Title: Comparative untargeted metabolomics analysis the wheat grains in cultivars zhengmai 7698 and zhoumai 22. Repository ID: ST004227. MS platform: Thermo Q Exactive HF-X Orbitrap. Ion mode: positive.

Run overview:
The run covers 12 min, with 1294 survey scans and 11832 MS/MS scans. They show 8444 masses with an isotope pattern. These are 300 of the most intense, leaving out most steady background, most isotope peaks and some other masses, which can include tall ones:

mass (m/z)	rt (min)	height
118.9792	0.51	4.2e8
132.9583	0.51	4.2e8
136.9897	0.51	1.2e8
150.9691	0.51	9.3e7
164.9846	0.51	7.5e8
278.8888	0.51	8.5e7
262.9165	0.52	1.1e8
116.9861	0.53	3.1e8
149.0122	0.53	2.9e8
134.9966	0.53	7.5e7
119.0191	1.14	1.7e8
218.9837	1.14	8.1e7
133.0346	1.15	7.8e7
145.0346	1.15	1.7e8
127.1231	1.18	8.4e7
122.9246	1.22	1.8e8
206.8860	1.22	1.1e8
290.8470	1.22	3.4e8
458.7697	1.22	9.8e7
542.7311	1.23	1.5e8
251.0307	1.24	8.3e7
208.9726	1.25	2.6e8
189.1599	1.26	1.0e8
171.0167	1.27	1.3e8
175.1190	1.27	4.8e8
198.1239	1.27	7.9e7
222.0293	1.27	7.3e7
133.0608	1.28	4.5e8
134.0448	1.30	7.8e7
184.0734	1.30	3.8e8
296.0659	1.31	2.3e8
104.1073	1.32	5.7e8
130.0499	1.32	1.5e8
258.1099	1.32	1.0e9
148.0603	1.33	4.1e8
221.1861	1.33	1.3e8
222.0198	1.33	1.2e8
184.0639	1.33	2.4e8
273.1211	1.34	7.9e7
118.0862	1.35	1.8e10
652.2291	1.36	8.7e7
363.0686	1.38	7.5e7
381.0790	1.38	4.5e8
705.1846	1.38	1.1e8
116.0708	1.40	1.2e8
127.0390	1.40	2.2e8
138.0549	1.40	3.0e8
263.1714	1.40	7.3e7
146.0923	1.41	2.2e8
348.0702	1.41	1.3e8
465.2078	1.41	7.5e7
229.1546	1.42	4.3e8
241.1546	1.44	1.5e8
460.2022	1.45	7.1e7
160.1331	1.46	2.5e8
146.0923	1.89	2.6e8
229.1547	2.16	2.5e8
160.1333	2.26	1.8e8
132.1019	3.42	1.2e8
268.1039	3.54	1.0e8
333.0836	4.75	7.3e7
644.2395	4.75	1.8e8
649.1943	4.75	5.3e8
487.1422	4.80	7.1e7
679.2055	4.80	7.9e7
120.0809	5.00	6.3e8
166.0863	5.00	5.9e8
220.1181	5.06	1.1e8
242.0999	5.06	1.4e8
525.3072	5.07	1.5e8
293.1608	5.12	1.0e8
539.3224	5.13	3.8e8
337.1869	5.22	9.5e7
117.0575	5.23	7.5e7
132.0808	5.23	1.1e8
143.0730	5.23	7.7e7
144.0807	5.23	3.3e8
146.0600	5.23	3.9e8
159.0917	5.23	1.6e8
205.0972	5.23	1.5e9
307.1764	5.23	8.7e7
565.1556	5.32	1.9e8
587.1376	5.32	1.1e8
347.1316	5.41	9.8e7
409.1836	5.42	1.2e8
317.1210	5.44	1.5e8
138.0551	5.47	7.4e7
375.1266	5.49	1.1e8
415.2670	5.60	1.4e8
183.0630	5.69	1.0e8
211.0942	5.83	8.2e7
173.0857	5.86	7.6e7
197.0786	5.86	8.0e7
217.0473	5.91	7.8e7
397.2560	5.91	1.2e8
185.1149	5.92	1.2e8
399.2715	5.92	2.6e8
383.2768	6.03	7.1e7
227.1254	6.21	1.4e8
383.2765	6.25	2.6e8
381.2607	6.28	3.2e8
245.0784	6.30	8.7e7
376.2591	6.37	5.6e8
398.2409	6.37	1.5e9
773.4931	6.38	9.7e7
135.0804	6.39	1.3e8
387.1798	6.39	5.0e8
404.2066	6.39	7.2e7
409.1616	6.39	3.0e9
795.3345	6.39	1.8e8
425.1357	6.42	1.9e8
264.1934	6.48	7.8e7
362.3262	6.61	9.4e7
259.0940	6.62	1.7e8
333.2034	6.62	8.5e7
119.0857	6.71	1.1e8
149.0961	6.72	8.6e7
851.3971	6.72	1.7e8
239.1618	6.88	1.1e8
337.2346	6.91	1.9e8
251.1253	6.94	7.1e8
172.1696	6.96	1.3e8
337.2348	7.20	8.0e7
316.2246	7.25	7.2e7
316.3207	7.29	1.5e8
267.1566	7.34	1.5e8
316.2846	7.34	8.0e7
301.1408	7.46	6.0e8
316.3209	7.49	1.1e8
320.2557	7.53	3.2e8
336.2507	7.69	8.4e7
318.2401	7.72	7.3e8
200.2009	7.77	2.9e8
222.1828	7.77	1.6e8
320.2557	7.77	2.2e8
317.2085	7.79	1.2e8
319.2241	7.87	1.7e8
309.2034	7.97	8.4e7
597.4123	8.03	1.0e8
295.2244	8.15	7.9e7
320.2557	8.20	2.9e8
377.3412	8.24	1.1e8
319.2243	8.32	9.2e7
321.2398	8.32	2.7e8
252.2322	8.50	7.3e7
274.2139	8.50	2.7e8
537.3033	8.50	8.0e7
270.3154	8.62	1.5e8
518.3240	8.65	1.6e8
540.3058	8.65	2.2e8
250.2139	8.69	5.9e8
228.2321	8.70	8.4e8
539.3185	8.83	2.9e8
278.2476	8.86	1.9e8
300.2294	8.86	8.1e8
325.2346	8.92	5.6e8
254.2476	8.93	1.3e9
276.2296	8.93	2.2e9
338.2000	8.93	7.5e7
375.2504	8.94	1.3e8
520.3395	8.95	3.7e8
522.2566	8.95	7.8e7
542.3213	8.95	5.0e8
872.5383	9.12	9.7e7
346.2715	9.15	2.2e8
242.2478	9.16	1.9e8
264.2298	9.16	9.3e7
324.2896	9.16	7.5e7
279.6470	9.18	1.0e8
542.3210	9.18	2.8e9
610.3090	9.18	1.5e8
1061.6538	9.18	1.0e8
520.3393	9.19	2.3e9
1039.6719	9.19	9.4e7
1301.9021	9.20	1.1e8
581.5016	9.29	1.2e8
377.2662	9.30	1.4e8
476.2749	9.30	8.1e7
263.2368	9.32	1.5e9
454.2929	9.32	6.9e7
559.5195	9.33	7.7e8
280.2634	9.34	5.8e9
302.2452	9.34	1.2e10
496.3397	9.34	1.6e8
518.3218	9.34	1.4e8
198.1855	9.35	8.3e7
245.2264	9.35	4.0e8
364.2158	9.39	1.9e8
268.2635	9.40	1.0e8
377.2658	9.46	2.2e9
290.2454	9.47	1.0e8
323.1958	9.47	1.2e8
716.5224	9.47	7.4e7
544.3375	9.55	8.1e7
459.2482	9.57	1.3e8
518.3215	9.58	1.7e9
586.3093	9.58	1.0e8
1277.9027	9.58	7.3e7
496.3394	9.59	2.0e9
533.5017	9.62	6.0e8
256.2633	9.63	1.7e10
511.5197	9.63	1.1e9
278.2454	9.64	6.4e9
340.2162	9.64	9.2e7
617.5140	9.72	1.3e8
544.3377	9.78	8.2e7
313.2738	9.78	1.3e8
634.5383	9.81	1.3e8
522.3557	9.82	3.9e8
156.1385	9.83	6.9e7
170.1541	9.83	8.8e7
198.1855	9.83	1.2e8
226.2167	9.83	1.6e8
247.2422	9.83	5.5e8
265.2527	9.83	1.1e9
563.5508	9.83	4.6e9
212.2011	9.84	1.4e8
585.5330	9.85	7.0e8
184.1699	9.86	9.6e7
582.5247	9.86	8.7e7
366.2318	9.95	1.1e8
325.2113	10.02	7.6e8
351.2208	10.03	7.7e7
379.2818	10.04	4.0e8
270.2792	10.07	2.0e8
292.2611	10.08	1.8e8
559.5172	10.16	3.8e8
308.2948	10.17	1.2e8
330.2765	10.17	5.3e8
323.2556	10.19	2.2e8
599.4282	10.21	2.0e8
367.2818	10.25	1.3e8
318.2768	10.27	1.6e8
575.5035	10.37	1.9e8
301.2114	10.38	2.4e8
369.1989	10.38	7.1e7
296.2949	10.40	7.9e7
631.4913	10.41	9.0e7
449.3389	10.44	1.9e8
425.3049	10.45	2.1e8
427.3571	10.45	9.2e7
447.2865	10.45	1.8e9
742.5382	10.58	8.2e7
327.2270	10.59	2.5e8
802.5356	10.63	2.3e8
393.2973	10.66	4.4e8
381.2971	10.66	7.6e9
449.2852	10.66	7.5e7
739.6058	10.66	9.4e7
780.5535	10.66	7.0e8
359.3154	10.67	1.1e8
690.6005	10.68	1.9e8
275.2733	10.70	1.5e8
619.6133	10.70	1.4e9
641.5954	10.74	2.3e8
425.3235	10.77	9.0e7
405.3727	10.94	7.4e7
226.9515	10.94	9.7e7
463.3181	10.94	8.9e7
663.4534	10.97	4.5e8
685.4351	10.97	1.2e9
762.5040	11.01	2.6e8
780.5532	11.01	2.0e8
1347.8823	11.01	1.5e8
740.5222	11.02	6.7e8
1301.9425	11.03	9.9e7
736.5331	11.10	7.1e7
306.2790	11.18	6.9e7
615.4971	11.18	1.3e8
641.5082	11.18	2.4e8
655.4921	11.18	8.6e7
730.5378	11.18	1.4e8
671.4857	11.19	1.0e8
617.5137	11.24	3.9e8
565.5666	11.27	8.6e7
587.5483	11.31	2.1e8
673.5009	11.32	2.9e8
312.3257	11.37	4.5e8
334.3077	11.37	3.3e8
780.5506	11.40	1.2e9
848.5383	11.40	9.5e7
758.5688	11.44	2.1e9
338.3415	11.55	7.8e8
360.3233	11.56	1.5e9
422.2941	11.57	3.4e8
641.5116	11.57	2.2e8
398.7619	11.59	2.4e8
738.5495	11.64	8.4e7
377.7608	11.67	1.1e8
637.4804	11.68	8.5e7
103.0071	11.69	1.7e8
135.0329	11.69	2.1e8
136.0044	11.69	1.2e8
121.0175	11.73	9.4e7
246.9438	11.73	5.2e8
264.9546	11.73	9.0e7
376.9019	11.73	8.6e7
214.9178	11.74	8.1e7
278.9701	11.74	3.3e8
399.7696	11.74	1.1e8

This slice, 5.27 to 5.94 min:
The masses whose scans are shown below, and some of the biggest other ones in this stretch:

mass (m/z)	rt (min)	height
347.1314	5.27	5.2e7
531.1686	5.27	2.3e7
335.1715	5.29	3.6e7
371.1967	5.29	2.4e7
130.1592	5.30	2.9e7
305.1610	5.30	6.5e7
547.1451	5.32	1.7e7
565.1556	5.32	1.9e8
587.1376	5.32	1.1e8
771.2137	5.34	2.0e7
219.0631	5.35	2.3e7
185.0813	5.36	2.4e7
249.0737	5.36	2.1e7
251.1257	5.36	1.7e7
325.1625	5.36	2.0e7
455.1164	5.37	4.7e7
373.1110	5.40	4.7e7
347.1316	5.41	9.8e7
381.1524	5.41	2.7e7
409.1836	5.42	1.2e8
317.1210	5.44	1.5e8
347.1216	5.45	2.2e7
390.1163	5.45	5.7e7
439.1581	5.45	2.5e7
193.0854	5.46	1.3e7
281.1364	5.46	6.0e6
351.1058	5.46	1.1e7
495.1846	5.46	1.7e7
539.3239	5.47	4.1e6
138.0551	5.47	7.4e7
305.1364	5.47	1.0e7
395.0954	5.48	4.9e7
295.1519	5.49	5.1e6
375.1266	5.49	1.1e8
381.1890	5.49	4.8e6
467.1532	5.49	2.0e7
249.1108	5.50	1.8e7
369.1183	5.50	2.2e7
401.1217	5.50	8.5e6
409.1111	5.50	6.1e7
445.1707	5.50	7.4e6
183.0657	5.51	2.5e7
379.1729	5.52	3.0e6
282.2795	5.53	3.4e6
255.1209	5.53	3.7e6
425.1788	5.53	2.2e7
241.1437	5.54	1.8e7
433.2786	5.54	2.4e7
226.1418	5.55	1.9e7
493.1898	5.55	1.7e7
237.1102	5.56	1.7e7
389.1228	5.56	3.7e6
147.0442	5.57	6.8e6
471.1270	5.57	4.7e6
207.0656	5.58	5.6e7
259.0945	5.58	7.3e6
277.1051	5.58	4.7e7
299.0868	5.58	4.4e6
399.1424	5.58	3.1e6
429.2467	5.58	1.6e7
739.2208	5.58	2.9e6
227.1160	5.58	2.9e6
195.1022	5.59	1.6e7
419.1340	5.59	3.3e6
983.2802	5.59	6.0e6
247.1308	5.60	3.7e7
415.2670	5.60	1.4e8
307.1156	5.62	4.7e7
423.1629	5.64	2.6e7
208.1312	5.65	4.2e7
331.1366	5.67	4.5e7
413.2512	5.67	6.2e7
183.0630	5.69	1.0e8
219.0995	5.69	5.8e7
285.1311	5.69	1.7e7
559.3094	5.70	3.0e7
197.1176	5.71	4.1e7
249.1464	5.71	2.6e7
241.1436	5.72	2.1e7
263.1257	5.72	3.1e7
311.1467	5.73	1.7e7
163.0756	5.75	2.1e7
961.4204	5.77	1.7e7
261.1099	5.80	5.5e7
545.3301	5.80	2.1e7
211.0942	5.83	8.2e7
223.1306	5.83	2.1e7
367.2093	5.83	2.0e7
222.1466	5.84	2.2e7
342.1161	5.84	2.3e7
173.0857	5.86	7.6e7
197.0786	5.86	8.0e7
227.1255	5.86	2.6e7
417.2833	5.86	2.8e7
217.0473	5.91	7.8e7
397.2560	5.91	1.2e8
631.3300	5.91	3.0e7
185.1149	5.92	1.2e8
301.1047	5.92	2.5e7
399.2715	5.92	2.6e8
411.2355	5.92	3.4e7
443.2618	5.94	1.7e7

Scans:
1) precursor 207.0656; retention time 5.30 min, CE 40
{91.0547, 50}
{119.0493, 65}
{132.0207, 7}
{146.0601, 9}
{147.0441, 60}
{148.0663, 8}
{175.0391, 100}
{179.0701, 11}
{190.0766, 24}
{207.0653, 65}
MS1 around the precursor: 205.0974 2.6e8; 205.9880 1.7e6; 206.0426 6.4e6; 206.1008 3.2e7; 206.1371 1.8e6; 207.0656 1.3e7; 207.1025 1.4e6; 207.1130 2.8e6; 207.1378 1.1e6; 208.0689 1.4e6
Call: Likely Sinapic acid, COc1cc(C=CC(=O)O)cc(OC)c1O (C11H12O5, [M+H-H2O]+). Estimated probability 0.81. Class: Cinnamic acids and derivatives.
Ranked candidates for C11H12O5 [M+H-H2O]+: 0.81 Sinapic acid, COc1cc(C=CC(=O)O)cc(OC)c1O; 0.19 not listed
Peak formulas, by exact mass: 207.0653: precursor; 179.0701: C10H11O3+ (loss of CO); 175.0391: C10H7O3+ (loss of CH4O); 147.0441: C9H7O2+ coumaroyl acylium; 119.0493: C8H7O+ (loss of C3H4O3); 91.0547: C7H7+ benzyl/tropylium

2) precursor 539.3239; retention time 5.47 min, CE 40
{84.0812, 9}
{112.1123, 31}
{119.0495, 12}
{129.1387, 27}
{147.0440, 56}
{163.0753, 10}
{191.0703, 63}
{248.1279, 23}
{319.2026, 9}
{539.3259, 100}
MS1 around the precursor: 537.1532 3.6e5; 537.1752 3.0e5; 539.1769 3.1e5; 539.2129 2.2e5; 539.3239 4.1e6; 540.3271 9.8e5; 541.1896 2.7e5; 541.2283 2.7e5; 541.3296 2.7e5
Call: C30H43N4O5+; most likely C30H42N4O5 as [M+H]+. No structure assigned. Estimated probability 0.94.
Ranked candidates for C30H42N4O5 [M+H]+: 0.13 COc1ccc(C=CC(=O)N2CCCCNCCCNC(c3ccc(O)cc3)CC(=O)NCCC2)cc1OC (in silico); 0.87 not listed
Peak formulas, by exact mass: 539.3259: precursor; 319.2026: C18H27N2O3+; 248.1279: C14H18NO3+; 191.0703: C11H11O3+; 163.0753: C10H11O2+; 147.0440: C9H7O2+; 129.1387: C7H17N2+; 119.0495: C8H7O+; 112.1123: C7H14N+; 84.0812: C5H10N+

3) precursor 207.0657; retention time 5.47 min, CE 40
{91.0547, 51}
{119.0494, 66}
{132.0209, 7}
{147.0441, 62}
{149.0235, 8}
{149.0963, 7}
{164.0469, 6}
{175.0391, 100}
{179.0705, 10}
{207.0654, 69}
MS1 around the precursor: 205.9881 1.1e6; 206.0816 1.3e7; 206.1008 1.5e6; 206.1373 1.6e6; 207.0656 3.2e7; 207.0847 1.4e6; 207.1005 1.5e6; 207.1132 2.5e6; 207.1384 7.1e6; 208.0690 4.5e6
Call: Ion formula C11H11O4+; adduct and structure open. Estimated probability 1.00. Class: Cinnamic acids and derivatives.
Peak formulas, by exact mass: 207.0654: precursor; 179.0705: C10H11O3+ (loss of CO); 175.0391: C10H7O3+ (loss of CH4O); 149.0235: C8H5O3+ (loss of C3H6O); 147.0441: C9H7O2+ (loss of C2H4O2); 119.0494: C8H7O+ (loss of C3H4O3); 91.0547: C7H7+ (loss of C4H4O4)

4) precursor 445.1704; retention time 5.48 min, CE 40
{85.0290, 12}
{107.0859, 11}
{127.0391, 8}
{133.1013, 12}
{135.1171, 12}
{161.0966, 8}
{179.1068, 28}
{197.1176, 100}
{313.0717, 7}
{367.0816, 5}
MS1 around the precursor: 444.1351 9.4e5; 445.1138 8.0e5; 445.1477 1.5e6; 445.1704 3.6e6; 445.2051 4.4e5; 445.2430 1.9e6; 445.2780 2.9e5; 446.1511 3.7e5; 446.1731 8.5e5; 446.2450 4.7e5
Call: C20H29O11+; most likely C20H28O11 as [M+H]+. No structure assigned. Estimated probability 0.94.
Ranked candidates for C20H28O11 [M+H]+: 0.11 CC1(C)CC(OC2OC(COC(=O)CC(=O)O)C(O)C(O)C2O)CC2(C)OC(=O)C=C12 (in silico); 0.89 not listed
Peak formulas, by exact mass: 313.0717: C17H13O6+; 197.1176: C11H17O3+; 179.1068: C11H15O2+; 161.0966: C11H13O+; 135.1171: C10H15+; 133.1013: C10H13+; 127.0391: C6H7O3+; 107.0859: C8H11+; 85.0290: C4H5O2+

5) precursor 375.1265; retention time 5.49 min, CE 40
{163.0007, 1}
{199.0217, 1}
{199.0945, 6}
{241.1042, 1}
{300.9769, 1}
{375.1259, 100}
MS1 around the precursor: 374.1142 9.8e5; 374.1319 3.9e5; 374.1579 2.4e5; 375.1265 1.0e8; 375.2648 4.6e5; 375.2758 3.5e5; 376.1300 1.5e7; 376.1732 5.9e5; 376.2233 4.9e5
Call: C14H24NaO10+; most likely C14H24O10 as [M+Na]+. No structure assigned. Estimated probability 0.99.
Peak formulas, by exact mass: 375.1259: precursor; 199.0945: C8H16NaO4+ (loss of C6H8O6); 199.0217: C6H8NaO6+ (loss of C8H16O4)

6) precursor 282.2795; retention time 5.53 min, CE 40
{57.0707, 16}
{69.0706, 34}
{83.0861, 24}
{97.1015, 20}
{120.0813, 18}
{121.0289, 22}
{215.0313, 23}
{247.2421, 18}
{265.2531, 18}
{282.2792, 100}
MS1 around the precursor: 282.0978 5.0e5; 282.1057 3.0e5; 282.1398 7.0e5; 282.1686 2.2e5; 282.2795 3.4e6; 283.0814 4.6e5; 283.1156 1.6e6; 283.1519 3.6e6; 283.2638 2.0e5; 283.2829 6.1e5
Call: Ion formula C18H36NO+; adduct and structure open. May be an in-source fragment. Estimated probability 1.00.
Peak formulas, by exact mass: 282.2792: precursor; 265.2531: C18H33O+ (loss of NH3); 247.2421: C18H31+ (loss of H2O + NH3); 97.1015: C7H13+ (loss of C11H23NO); 83.0861: C6H11+ (loss of C12H25NO); 69.0706: C5H9+; 57.0707: C4H9+

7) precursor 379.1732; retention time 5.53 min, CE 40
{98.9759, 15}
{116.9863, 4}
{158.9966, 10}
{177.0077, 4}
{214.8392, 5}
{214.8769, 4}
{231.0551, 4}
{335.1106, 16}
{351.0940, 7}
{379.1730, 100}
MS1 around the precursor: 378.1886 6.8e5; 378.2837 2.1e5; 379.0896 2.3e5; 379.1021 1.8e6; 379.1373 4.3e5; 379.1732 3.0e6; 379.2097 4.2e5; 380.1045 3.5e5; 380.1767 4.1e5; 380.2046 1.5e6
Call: Ion formula probably C18H28NaO7+. The call may need more than this one scan. The spectrum may be mixed.

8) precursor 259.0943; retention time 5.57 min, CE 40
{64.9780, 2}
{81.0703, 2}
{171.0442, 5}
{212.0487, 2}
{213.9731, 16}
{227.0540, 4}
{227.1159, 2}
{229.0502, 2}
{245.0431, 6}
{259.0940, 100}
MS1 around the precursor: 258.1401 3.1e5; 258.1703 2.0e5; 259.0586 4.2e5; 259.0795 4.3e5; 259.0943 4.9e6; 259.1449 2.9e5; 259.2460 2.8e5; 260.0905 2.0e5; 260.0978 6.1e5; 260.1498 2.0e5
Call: Ion formula C13H16NaO4+; adduct and structure open. This ion alone may not settle the call.

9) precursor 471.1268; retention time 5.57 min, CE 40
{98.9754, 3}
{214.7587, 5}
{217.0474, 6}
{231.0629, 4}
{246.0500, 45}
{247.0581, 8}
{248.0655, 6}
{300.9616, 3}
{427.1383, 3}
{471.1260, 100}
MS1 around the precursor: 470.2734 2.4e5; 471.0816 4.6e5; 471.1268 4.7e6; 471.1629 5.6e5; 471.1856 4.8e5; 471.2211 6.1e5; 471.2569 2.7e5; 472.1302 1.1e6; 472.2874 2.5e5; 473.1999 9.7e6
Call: C22H24NaO10+; most likely C22H24O10 as [M+Na]+. No structure assigned. Estimated probability 0.87.
Ranked candidates for C22H24O10 [M+Na]+: 0.22 COc1cc(C(=O)C(CO)Oc2c(OC)cc(C=CC(=O)O)cc2OC)cc(OC)c1O (in silico); 0.78 not listed
Peak formulas, by exact mass: 471.1260: precursor; 427.1383: C21H24NaO8+ (loss of CO2); 248.0655: C11H13NaO5+•; 247.0581: C11H12NaO5+; 246.0500: C11H11NaO5+•; 231.0629: C11H12NaO4+; 217.0474: C10H10NaO4+

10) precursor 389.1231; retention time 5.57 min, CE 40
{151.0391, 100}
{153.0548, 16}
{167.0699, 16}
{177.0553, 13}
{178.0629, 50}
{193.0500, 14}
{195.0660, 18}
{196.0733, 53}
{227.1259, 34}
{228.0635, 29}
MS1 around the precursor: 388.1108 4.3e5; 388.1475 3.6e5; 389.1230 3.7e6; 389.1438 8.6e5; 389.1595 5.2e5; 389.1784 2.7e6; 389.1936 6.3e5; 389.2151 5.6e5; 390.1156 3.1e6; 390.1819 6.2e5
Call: Ion formula probably C20H21O8+. Estimated probability 0.63. The spectrum may be mixed.
Peak formulas, by exact mass: 228.0635: C10H12O6+•; 196.0733: C10H12O4+•; 195.0660: C10H11O4+ (loss of C10H10O4); 193.0500: C10H9O4+ (loss of C10H12O4); 178.0629: C10H10O3+•; 177.0553: C10H9O3+; 167.0699: C9H11O3+; 153.0548: C8H9O3+; 151.0391: C8H7O3+

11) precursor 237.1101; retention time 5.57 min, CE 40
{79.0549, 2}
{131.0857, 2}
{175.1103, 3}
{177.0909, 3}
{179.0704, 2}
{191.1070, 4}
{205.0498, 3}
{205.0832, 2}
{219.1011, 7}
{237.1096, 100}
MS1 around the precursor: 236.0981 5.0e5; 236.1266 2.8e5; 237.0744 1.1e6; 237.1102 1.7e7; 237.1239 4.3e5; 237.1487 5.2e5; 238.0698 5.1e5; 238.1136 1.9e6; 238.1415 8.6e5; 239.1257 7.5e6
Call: C11H18NaO4+; most likely C11H18O4 as [M+Na]+. No structure assigned. This scan alone may not settle the call. Estimated probability 0.87.
Peak formulas, by exact mass: 237.1096: precursor; 205.0832: C10H14NaO3+ (loss of CH4O); 177.0909: C11H13O2+; 175.1103: C10H16NaO+ (loss of CH2O3); 131.0857: C10H11+; 79.0549: C6H7+ (loss of C5H11NaO4)

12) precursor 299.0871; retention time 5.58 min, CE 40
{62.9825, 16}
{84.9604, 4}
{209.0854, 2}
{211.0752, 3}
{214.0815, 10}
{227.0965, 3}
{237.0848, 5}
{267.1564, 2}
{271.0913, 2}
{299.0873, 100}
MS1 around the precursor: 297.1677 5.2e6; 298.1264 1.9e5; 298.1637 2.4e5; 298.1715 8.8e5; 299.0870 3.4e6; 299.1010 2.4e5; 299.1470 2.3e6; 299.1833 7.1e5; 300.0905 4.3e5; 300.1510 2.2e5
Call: No formula scored well. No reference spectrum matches. The spectrum may be mixed.

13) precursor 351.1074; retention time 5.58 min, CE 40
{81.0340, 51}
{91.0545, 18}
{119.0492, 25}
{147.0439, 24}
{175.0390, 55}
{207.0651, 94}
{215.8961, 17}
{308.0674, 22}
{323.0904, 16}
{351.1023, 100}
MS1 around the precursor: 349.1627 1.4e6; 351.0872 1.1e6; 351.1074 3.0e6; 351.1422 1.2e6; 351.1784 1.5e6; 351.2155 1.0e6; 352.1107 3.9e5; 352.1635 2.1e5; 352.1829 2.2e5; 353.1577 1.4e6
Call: By mass alone: 91.0545 C7H7+, 81.0340 C5H5O+. No formula scored well. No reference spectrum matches. The spectrum may be mixed.

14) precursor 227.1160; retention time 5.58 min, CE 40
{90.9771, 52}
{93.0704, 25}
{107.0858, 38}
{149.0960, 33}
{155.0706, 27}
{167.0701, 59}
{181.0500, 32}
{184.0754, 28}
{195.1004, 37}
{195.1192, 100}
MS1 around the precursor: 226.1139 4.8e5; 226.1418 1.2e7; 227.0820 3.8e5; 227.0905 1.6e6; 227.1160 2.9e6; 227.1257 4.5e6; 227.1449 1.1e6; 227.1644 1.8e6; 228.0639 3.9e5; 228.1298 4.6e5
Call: By mass alone: 155.0706 C8H11O3+, 107.0858 C8H11+, 93.0704 C7H9+. No formula scored well. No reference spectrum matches. The spectrum may be mixed.

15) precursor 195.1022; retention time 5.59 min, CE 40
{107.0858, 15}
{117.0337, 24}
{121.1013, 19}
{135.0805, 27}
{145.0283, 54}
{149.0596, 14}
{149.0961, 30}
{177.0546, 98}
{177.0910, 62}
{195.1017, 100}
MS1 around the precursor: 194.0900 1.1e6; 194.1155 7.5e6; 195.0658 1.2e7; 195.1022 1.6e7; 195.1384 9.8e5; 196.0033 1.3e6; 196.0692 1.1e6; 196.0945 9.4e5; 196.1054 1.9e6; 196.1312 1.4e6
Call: C11H15O3+; most likely C11H14O3 as [M+H]+. No structure assigned. Estimated probability 0.72.
Peak formulas, by exact mass: 195.1017: precursor; 177.0910: C11H13O2+ (loss of H2O); 149.0961: C10H13O+ (loss of CH2O2); 149.0596: C9H9O2+ (loss of C2H6O); 135.0805: C9H11O+ (loss of C2H4O2); 121.1013: C9H13+ (loss of C2H2O3); 117.0337: C8H5O+; 107.0858: C8H11+ (loss of C3H4O3)

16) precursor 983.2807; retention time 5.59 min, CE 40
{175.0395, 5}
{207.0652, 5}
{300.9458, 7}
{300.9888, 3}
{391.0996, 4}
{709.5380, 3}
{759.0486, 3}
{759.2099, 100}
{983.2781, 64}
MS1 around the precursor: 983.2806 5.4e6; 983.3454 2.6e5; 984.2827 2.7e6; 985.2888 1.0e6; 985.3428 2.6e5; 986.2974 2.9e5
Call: C45H52NaO23+; most likely C45H52O23 as [M+Na]+. No structure assigned. Estimated probability 0.89. Class: Cinnamic acids and derivatives.
Ranked candidates for C45H52O23 [M+Na]+: 0.29 COc1cc(C=CC(=O)OC2OC(COC3OC(CO)C(O)C(O)C3OC(=O)C=Cc3cc(OC)c(O)c(OC)c3)C(O)C(O)C2OC(=O)C=Cc2cc(OC)c(O)c(OC)c2)cc(OC)c1O; 0.05 COc1cc(C=CC(=O)OCC2OC(OC3(CO)OC(CO)C(OC(=O)C=Cc4cc(OC)c(O)c(OC)c4)C3OC(=O)C=Cc3cc(OC)c(O)c(OC)c3)C(O)C(O)C2O)cc(OC)c1O; 0.04 COc1cc(C=CC(=O)OCC2OC(OCC3OC(OC(=O)C=Cc4cc(OC)c(O)c(OC)c4)C(OC(=O)C=Cc4cc(OC)c(O)c(OC)c4)C(O)C3O)C(O)C(O)C2O)cc(OC)c1O; 0.03 COc1cc(C=CC(=O)OCC2OC(OC3(CO)OC(COC(=O)C=Cc4cc(OC)c(O)c(OC)c4)C(O)C3OC(=O)C=Cc3cc(OC)c(O)c(OC)c3)C(O)C(O)C2O)cc(OC)c1O; 0.59 not listed
Peak formulas, by exact mass: 983.2781: precursor; 759.2099: C34H40NaO18+; 207.0652: C11H11O4+; 175.0395: C10H7O3+

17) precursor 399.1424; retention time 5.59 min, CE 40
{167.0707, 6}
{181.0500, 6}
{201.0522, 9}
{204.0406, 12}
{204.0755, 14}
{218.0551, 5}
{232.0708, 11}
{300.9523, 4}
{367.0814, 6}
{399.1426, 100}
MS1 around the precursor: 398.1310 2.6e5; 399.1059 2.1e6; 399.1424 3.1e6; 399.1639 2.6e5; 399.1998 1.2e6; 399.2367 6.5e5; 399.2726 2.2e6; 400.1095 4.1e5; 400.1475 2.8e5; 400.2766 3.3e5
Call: Ranked ion formulas (unconfirmed): C21H20N4NaO3+, score 0.11. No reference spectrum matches. The spectrum may be mixed.

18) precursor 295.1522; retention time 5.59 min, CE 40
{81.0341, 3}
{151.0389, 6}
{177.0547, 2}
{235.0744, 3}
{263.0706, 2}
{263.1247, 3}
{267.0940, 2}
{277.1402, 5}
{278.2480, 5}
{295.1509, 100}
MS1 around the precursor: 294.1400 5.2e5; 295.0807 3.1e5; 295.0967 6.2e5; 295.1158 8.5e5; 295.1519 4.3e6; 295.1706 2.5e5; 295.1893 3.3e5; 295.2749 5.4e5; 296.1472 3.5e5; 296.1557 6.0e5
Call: By mass alone: 81.0341 C5H5O+. No formula scored well. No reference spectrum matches.

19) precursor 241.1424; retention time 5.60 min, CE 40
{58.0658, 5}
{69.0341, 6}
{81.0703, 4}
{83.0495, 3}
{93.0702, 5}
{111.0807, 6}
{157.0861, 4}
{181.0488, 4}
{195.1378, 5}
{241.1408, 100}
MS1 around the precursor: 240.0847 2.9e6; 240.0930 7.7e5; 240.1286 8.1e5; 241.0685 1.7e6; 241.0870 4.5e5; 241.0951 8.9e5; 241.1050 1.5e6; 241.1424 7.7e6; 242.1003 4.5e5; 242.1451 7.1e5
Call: Neutral losses: CH2O2 to 195.1378. By mass alone: 111.0807 C7H11O+, 93.0702 C7H9+, 83.0495 C5H7O+, 81.0703 C6H9+, 69.0341 C4H5O+, 58.0658 C3H8N+. No formula scored well. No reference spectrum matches.

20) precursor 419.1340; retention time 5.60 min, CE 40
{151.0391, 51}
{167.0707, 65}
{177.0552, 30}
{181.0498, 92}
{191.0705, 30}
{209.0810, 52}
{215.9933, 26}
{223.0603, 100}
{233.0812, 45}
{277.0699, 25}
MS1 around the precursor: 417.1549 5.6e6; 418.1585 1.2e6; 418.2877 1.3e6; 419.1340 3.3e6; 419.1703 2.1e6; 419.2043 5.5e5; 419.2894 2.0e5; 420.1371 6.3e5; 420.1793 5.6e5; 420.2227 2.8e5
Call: C21H23O9+; most likely C21H22O9 as [M+H]+. No structure assigned. Estimated probability 0.76.
Peak formulas, by exact mass: 233.0812: C13H13O4+ (loss of C8H10O5); 223.0603: C11H11O5+ (loss of C10H12O4); 209.0810: C11H13O4+; 191.0705: C11H11O3+; 181.0498: C9H9O4+; 177.0552: C10H9O3+; 167.0707: C9H11O3+; 151.0391: C8H7O3+

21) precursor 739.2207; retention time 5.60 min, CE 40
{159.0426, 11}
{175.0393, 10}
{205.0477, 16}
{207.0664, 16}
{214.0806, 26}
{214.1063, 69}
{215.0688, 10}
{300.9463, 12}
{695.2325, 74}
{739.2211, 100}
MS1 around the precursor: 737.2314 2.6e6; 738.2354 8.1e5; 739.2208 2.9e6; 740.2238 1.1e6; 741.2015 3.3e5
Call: Neutral losses: CO2 to 695.2325. No formula scored well. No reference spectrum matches.

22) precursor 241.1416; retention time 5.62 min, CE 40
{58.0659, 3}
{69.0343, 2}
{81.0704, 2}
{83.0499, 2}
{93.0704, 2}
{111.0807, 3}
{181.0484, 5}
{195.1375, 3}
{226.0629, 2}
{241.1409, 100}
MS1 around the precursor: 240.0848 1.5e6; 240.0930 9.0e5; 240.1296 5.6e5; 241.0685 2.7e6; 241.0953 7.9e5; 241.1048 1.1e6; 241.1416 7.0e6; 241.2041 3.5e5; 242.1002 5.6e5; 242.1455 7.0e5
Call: Ion formula probably C11H22NaO4+. This ion alone may not settle the call. Estimated probability 0.77.
Peak formulas, by exact mass: 241.1409: precursor; 111.0807: C7H11O+; 93.0704: C7H9+; 83.0499: C5H7O+; 81.0704: C6H9+; 69.0343: C4H5O+

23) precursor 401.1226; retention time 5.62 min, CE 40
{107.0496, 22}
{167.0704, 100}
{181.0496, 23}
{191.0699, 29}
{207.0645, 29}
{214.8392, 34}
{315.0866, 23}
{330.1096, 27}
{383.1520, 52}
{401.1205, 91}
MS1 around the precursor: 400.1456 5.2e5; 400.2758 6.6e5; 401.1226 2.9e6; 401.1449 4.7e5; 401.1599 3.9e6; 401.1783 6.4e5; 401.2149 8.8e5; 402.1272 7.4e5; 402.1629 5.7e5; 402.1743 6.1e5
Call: By mass alone: 107.0496 C7H7O+. No formula scored well. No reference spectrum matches. The spectrum may be mixed.

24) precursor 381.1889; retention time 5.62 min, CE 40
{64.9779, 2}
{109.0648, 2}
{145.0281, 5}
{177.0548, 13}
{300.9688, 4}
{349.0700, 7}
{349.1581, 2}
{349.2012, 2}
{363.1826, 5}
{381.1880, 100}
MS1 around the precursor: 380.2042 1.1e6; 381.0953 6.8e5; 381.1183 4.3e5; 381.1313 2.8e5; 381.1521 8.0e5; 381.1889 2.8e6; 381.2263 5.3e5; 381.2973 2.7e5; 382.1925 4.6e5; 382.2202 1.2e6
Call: No formula scored well. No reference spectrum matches. The spectrum may be mixed.

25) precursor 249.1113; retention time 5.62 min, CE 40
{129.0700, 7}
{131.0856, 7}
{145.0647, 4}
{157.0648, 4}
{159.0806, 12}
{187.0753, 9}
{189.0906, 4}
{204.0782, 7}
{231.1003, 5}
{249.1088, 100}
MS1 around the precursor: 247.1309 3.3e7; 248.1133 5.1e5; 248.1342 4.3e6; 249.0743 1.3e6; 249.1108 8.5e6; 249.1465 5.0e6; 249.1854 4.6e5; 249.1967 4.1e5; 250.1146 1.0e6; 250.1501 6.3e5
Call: Neutral losses: H2O to 231.1003, C2H4O2 to 189.0906. Ranked ion formulas (unconfirmed): C14H17O4+, score 0.86. Under C14H17O4+: assigned ions: 189.0906 C12H13O2+, 187.0753 C12H11O2+, 159.0806 C11H11O+, 157.0648 C11H9O+, 145.0647 C10H9O+, 131.0856 C10H11+, 129.0700 C10H9+. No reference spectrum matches. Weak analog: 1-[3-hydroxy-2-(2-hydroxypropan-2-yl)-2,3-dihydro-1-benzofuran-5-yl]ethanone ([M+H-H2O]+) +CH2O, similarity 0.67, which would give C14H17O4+.

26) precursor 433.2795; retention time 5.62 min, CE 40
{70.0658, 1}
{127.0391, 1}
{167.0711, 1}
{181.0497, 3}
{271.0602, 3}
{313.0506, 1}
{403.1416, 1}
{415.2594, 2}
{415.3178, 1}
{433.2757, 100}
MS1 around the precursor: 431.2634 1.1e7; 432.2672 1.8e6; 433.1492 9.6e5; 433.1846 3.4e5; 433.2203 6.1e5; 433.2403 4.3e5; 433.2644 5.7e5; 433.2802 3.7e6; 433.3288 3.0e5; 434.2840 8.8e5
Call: By mass alone: 167.0711 C9H11O3+, 127.0391 C6H7O3+, 70.0658 C4H8N+. No formula scored well. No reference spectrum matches. The spectrum may be mixed.

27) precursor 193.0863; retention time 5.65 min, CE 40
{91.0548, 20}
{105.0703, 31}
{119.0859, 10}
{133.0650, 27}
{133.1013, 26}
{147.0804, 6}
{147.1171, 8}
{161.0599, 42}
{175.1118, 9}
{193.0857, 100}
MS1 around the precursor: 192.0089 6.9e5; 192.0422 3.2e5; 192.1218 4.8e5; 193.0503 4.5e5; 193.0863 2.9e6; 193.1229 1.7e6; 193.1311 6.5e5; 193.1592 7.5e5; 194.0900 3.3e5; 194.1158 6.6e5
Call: Ion formula C11H13O3+; adduct and structure open. Estimated probability 1.00.
Peak formulas, by exact mass: 193.0857: precursor; 161.0599: C10H9O2+ (loss of CH4O); 147.0804: C10H11O+ (loss of CH2O2); 133.0650: C9H9O+ (loss of C2H4O2); 119.0859: C9H11+ (loss of C2H2O3); 105.0703: C8H9+ (loss of C3H4O3); 91.0548: C7H7+ (loss of C4H6O3)

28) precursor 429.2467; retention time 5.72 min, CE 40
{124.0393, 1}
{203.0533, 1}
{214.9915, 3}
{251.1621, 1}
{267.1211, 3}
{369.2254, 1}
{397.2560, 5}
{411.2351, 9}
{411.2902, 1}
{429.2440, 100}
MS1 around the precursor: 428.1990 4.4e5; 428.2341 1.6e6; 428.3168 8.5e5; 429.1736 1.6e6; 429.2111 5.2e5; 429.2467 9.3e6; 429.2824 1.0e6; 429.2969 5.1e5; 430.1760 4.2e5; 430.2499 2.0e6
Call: Neutral losses: C2H4O2 to 369.2254. No formula scored well. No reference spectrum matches.

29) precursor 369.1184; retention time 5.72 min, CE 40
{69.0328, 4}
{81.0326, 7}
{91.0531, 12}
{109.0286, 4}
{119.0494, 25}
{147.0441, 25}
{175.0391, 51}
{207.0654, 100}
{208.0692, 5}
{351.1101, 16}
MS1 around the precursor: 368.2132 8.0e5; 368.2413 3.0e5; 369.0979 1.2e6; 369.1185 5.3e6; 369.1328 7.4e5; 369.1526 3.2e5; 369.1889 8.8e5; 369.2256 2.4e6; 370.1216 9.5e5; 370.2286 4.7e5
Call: Ion formula C17H21O9+; adduct and structure open. Estimated probability 1.00. Class: Cinnamic acids and derivatives.
Peak formulas, by exact mass: 207.0654: C11H11O4+ (loss of C6H10O5); 175.0391: C10H7O3+ (loss of C7H14O6); 147.0441: C9H7O2+; 119.0494: C8H7O+

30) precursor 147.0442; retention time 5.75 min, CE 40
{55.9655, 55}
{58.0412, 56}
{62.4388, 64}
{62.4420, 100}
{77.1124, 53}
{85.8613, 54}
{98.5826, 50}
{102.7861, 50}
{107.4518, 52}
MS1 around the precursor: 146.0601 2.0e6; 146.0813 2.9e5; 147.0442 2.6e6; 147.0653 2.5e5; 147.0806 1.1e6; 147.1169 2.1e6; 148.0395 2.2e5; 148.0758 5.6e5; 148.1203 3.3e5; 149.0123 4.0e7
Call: Ion formula probably C9H7O2+. Some main peaks are unassigned, so the spectrum may be mixed. The spectrum may be mixed.

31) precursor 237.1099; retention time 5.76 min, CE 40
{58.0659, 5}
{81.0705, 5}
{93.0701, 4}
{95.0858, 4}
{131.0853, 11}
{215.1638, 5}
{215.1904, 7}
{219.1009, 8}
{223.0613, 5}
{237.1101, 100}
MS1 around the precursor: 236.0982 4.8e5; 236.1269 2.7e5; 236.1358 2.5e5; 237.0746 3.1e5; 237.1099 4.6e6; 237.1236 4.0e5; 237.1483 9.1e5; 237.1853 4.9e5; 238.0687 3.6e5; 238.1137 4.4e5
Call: C11H18NaO4+; most likely C11H18O4 as [M+Na]+. No structure assigned. This scan alone may not settle the call. Estimated probability 0.81.
Peak formulas, by exact mass: 237.1101: precursor; 131.0853: C10H11+; 95.0858: C7H11+ (loss of C4H7NaO4); 93.0701: C7H9+ (loss of C4H9NaO4); 81.0705: C6H9+ (loss of C5H9NaO4)

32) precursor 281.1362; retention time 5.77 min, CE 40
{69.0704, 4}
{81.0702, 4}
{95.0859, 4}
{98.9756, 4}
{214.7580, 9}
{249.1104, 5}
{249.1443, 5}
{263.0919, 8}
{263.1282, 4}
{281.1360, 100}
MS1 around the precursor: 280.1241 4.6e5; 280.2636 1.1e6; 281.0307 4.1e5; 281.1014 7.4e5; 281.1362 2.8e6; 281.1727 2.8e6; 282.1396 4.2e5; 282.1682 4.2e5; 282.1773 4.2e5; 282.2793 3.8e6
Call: Ion formula probably C13H22NaO5+. The call may need more than this one scan. Estimated probability 0.58. The spectrum may be mixed.
Peak formulas, by exact mass: 281.1360: precursor; 249.1104: C12H18NaO4+ (loss of CH4O); 95.0859: C7H11+ (loss of C6H11NaO5); 81.0702: C6H9+; 69.0704: C5H9+

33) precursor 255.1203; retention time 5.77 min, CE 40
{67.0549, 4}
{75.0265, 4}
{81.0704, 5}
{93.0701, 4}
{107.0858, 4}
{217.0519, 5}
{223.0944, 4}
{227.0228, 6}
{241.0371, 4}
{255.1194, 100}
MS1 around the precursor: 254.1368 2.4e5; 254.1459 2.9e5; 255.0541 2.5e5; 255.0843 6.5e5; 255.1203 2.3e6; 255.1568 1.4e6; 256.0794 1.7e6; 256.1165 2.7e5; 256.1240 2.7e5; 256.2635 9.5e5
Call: Neutral losses: CH4O to 223.0944. By mass alone: 93.0701 C7H9+, 81.0704 C6H9+, 67.0549 C5H7+. No formula scored well. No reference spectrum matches. The spectrum may be mixed.

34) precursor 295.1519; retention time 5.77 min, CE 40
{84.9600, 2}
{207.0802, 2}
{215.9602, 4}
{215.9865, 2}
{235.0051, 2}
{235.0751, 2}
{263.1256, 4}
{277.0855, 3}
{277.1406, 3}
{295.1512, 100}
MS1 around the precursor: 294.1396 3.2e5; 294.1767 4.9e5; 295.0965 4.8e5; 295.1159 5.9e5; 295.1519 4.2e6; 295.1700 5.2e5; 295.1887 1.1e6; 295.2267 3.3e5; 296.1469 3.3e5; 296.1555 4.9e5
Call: Ion formula C14H24NaO5+; adduct and structure open. This ion alone may not settle the call.

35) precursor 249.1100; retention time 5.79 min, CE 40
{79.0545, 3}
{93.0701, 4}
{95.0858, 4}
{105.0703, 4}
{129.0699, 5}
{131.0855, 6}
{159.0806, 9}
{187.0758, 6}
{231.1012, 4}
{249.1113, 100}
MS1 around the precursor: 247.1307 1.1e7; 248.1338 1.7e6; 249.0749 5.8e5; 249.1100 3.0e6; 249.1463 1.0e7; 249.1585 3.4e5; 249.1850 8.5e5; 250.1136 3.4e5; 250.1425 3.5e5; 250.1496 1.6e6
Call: C12H18NaO4+; most likely C12H18O4 as [M+Na]+. No structure assigned. This ion alone may not settle the call. Estimated probability 0.77. The spectrum may be mixed.
Peak formulas, by exact mass: 249.1113: precursor; 159.0806: C11H11O+; 131.0855: C10H11+; 129.0699: C10H9+; 105.0703: C8H9+ (loss of C4H9NaO4); 95.0858: C7H11+ (loss of C5H7NaO4); 93.0701: C7H9+ (loss of C5H9NaO4); 79.0545: C6H7+ (loss of C6H11NaO4)

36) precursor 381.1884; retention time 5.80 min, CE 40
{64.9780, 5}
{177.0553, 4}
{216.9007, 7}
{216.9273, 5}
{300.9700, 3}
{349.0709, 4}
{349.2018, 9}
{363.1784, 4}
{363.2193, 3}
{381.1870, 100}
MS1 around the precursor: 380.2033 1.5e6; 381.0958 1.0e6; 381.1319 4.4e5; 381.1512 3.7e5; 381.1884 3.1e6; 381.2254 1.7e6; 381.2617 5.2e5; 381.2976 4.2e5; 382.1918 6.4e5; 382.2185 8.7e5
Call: Neutral losses: H2O to 363.1784. No formula scored well. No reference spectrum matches. The spectrum may be mixed.

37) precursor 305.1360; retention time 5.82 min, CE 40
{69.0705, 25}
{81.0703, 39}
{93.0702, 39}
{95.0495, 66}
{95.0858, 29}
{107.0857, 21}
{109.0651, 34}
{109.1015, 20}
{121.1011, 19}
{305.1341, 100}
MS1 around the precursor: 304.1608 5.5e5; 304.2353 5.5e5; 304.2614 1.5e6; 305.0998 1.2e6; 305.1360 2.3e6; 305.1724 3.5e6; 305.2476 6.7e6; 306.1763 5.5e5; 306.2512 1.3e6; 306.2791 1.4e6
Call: C15H22NaO5+; most likely C15H22O5 as [M+Na]+. No structure assigned. Estimated probability 0.74. The spectrum may be mixed.
Peak formulas, by exact mass: 305.1341: precursor; 121.1011: C9H13+ (loss of C6H9NaO5); 109.1015: C8H13+ (loss of C7H9NaO5); 109.0651: C7H9O+ (loss of C8H13NaO4); 107.0857: C8H11+ (loss of C7H11NaO5); 95.0858: C7H11+; 95.0495: C6H7O+; 93.0702: C7H9+; 81.0703: C6H9+; 69.0705: C5H9+

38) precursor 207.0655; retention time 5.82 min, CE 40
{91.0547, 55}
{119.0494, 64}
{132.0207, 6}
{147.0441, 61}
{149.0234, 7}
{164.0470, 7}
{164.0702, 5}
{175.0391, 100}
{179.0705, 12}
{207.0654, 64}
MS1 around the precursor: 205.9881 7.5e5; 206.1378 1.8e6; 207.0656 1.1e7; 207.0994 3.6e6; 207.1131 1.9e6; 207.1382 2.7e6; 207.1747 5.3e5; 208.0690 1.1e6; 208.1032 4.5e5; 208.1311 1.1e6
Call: Ion formula C11H11O4+; adduct and structure open. Estimated probability 1.00. Class: Cinnamic acids and derivatives.
Peak formulas, by exact mass: 207.0654: precursor; 179.0705: C10H11O3+ (loss of CO); 175.0391: C10H7O3+ (loss of CH4O); 149.0234: C8H5O3+ (loss of C3H6O); 147.0441: C9H7O2+ (loss of C2H4O2); 119.0494: C8H7O+ (loss of C3H4O3); 91.0547: C7H7+ (loss of C4H4O4)

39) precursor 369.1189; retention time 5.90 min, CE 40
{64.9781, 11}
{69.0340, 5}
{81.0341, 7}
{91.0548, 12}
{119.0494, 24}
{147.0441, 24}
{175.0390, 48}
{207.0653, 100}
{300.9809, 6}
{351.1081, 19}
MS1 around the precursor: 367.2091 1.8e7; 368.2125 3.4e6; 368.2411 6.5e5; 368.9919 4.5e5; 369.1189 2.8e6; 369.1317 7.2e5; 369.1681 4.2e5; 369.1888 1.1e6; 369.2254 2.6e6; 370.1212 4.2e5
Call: Ion formula C17H21O9+; adduct and structure open. Estimated probability 1.00. Class: Cinnamic acids and derivatives.
Peak formulas, by exact mass: 351.1081: C17H19O8+ (loss of H2O); 207.0653: C11H11O4+ (loss of C6H10O5); 175.0390: C10H7O3+ (loss of C7H14O6); 147.0441: C9H7O2+; 119.0494: C8H7O+; 91.0548: C7H7+; 81.0341: C5H5O+; 69.0340: C4H5O+

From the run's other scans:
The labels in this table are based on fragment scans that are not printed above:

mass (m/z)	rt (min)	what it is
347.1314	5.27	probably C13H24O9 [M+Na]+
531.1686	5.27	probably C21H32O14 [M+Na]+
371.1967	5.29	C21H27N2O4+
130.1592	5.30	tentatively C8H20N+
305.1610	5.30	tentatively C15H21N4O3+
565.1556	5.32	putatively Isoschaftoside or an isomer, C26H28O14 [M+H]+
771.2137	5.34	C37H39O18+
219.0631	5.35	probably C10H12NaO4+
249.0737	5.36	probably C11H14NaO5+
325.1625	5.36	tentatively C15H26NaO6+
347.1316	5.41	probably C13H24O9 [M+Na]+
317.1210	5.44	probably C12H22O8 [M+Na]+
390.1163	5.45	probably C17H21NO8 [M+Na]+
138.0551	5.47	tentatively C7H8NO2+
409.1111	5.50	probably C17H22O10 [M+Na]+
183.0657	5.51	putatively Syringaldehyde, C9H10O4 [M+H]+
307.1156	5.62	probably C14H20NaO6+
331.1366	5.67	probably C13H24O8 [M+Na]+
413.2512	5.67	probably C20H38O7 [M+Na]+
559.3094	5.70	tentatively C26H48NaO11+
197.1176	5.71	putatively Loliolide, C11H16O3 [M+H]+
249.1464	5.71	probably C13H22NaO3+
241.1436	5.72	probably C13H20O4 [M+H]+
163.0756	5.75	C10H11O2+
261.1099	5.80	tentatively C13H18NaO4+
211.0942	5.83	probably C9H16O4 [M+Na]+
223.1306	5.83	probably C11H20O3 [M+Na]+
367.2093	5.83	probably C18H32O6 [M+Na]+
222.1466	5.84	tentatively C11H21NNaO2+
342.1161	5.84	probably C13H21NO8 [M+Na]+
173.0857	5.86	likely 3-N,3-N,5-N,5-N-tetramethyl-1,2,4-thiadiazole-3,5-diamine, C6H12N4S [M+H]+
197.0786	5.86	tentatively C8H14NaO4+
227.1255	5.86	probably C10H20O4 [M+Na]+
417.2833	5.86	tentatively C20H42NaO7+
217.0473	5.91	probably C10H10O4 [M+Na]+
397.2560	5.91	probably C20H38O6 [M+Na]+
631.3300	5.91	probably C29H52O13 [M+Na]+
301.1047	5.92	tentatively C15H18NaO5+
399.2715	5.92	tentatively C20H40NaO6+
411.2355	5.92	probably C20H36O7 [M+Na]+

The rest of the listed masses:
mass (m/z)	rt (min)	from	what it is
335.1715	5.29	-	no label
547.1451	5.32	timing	probably [M+H-H2O]+ of the molecule that gives 565.1556 (putatively Isoschaftoside or an isomer)
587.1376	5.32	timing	probably [M+Na]+ of the molecule that gives 565.1556 (putatively Isoschaftoside or an isomer)
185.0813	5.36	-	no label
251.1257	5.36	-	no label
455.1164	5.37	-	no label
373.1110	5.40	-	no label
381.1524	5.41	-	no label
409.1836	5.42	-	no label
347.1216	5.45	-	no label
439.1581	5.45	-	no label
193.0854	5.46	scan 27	C11H13O3+
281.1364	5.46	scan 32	tentatively C13H22NaO5+ (the spectrum may be mixed)
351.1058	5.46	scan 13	no label
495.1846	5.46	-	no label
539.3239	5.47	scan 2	probably C30H42N4O5 [M+H]+
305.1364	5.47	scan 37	probably C15H22O5 [M+Na]+ (the spectrum may be mixed)
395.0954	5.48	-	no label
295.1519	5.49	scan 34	probably C14H24NaO5+
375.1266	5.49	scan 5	probably C14H24O10 [M+Na]+
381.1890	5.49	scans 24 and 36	no label
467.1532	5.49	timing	probably [M+Na]+ of the molecule that gives 445.1707 (C20H28O11)
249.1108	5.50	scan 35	probably C12H18O4 [M+Na]+ (the spectrum may be mixed)
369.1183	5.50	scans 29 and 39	C17H21O9+
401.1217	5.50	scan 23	no label
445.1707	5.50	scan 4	probably C20H28O11 [M+H]+
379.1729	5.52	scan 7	tentatively C18H28NaO7+ (the spectrum may be mixed)
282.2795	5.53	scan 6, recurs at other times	C18H36NO+ (perhaps background, or a peak's tail)
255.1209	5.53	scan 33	no label
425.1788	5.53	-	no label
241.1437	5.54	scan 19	no label
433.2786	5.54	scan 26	no label
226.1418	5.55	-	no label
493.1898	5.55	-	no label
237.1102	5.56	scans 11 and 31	probably C11H18O4 [M+Na]+
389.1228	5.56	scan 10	tentatively C20H21O8+ (the spectrum may be mixed)
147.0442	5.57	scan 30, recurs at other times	tentatively C9H7O2+ (the spectrum may be mixed) (perhaps background, or a peak's tail)
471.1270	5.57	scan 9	probably C22H24O10 [M+Na]+
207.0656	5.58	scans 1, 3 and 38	likely Sinapic acid, C11H12O5 [M+H-H2O]+
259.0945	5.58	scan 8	probably C13H16NaO4+
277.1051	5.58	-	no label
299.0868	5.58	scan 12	no label
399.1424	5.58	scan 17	no label
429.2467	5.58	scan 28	no label
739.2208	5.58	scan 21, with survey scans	probably an isotope peak of 737.2312
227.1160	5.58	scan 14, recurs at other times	no label (perhaps background, or a peak's tail)
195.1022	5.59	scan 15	probably C11H14O3 [M+H]+
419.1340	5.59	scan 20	probably C21H22O9 [M+H]+
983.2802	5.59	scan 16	probably C45H52O23 [M+Na]+
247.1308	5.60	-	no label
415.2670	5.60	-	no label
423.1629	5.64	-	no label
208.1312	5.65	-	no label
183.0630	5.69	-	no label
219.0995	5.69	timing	probably [M+Na]+ of the molecule that gives 197.1176 (putatively Loliolide)
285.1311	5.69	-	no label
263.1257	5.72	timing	probably [M+Na]+ of the molecule that gives 241.1436 (C13H20O4)
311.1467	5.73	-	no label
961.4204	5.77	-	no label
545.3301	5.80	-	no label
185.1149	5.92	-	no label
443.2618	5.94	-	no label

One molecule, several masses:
- At 5.32 min, 3 masses probably come from one molecule, putatively Isoschaftoside or an isomer (C26H28O14): 565.1556 [M+H]+, 587.1376 [M+Na]+ and 547.1451 [M+H-H2O]+.
- At 5.50 min, 2 masses probably come from one molecule, C20H28O11: 445.1707 [M+H]+ and 467.1532 [M+Na]+.
- At 5.71 min, 2 masses probably come from one molecule, putatively Loliolide (C11H16O3): 197.1176 [M+H]+ and 219.0995 [M+Na]+.
- At 5.72 min, 2 masses probably come from one molecule, C13H20O4: 241.1436 [M+H]+ and 263.1257 [M+Na]+.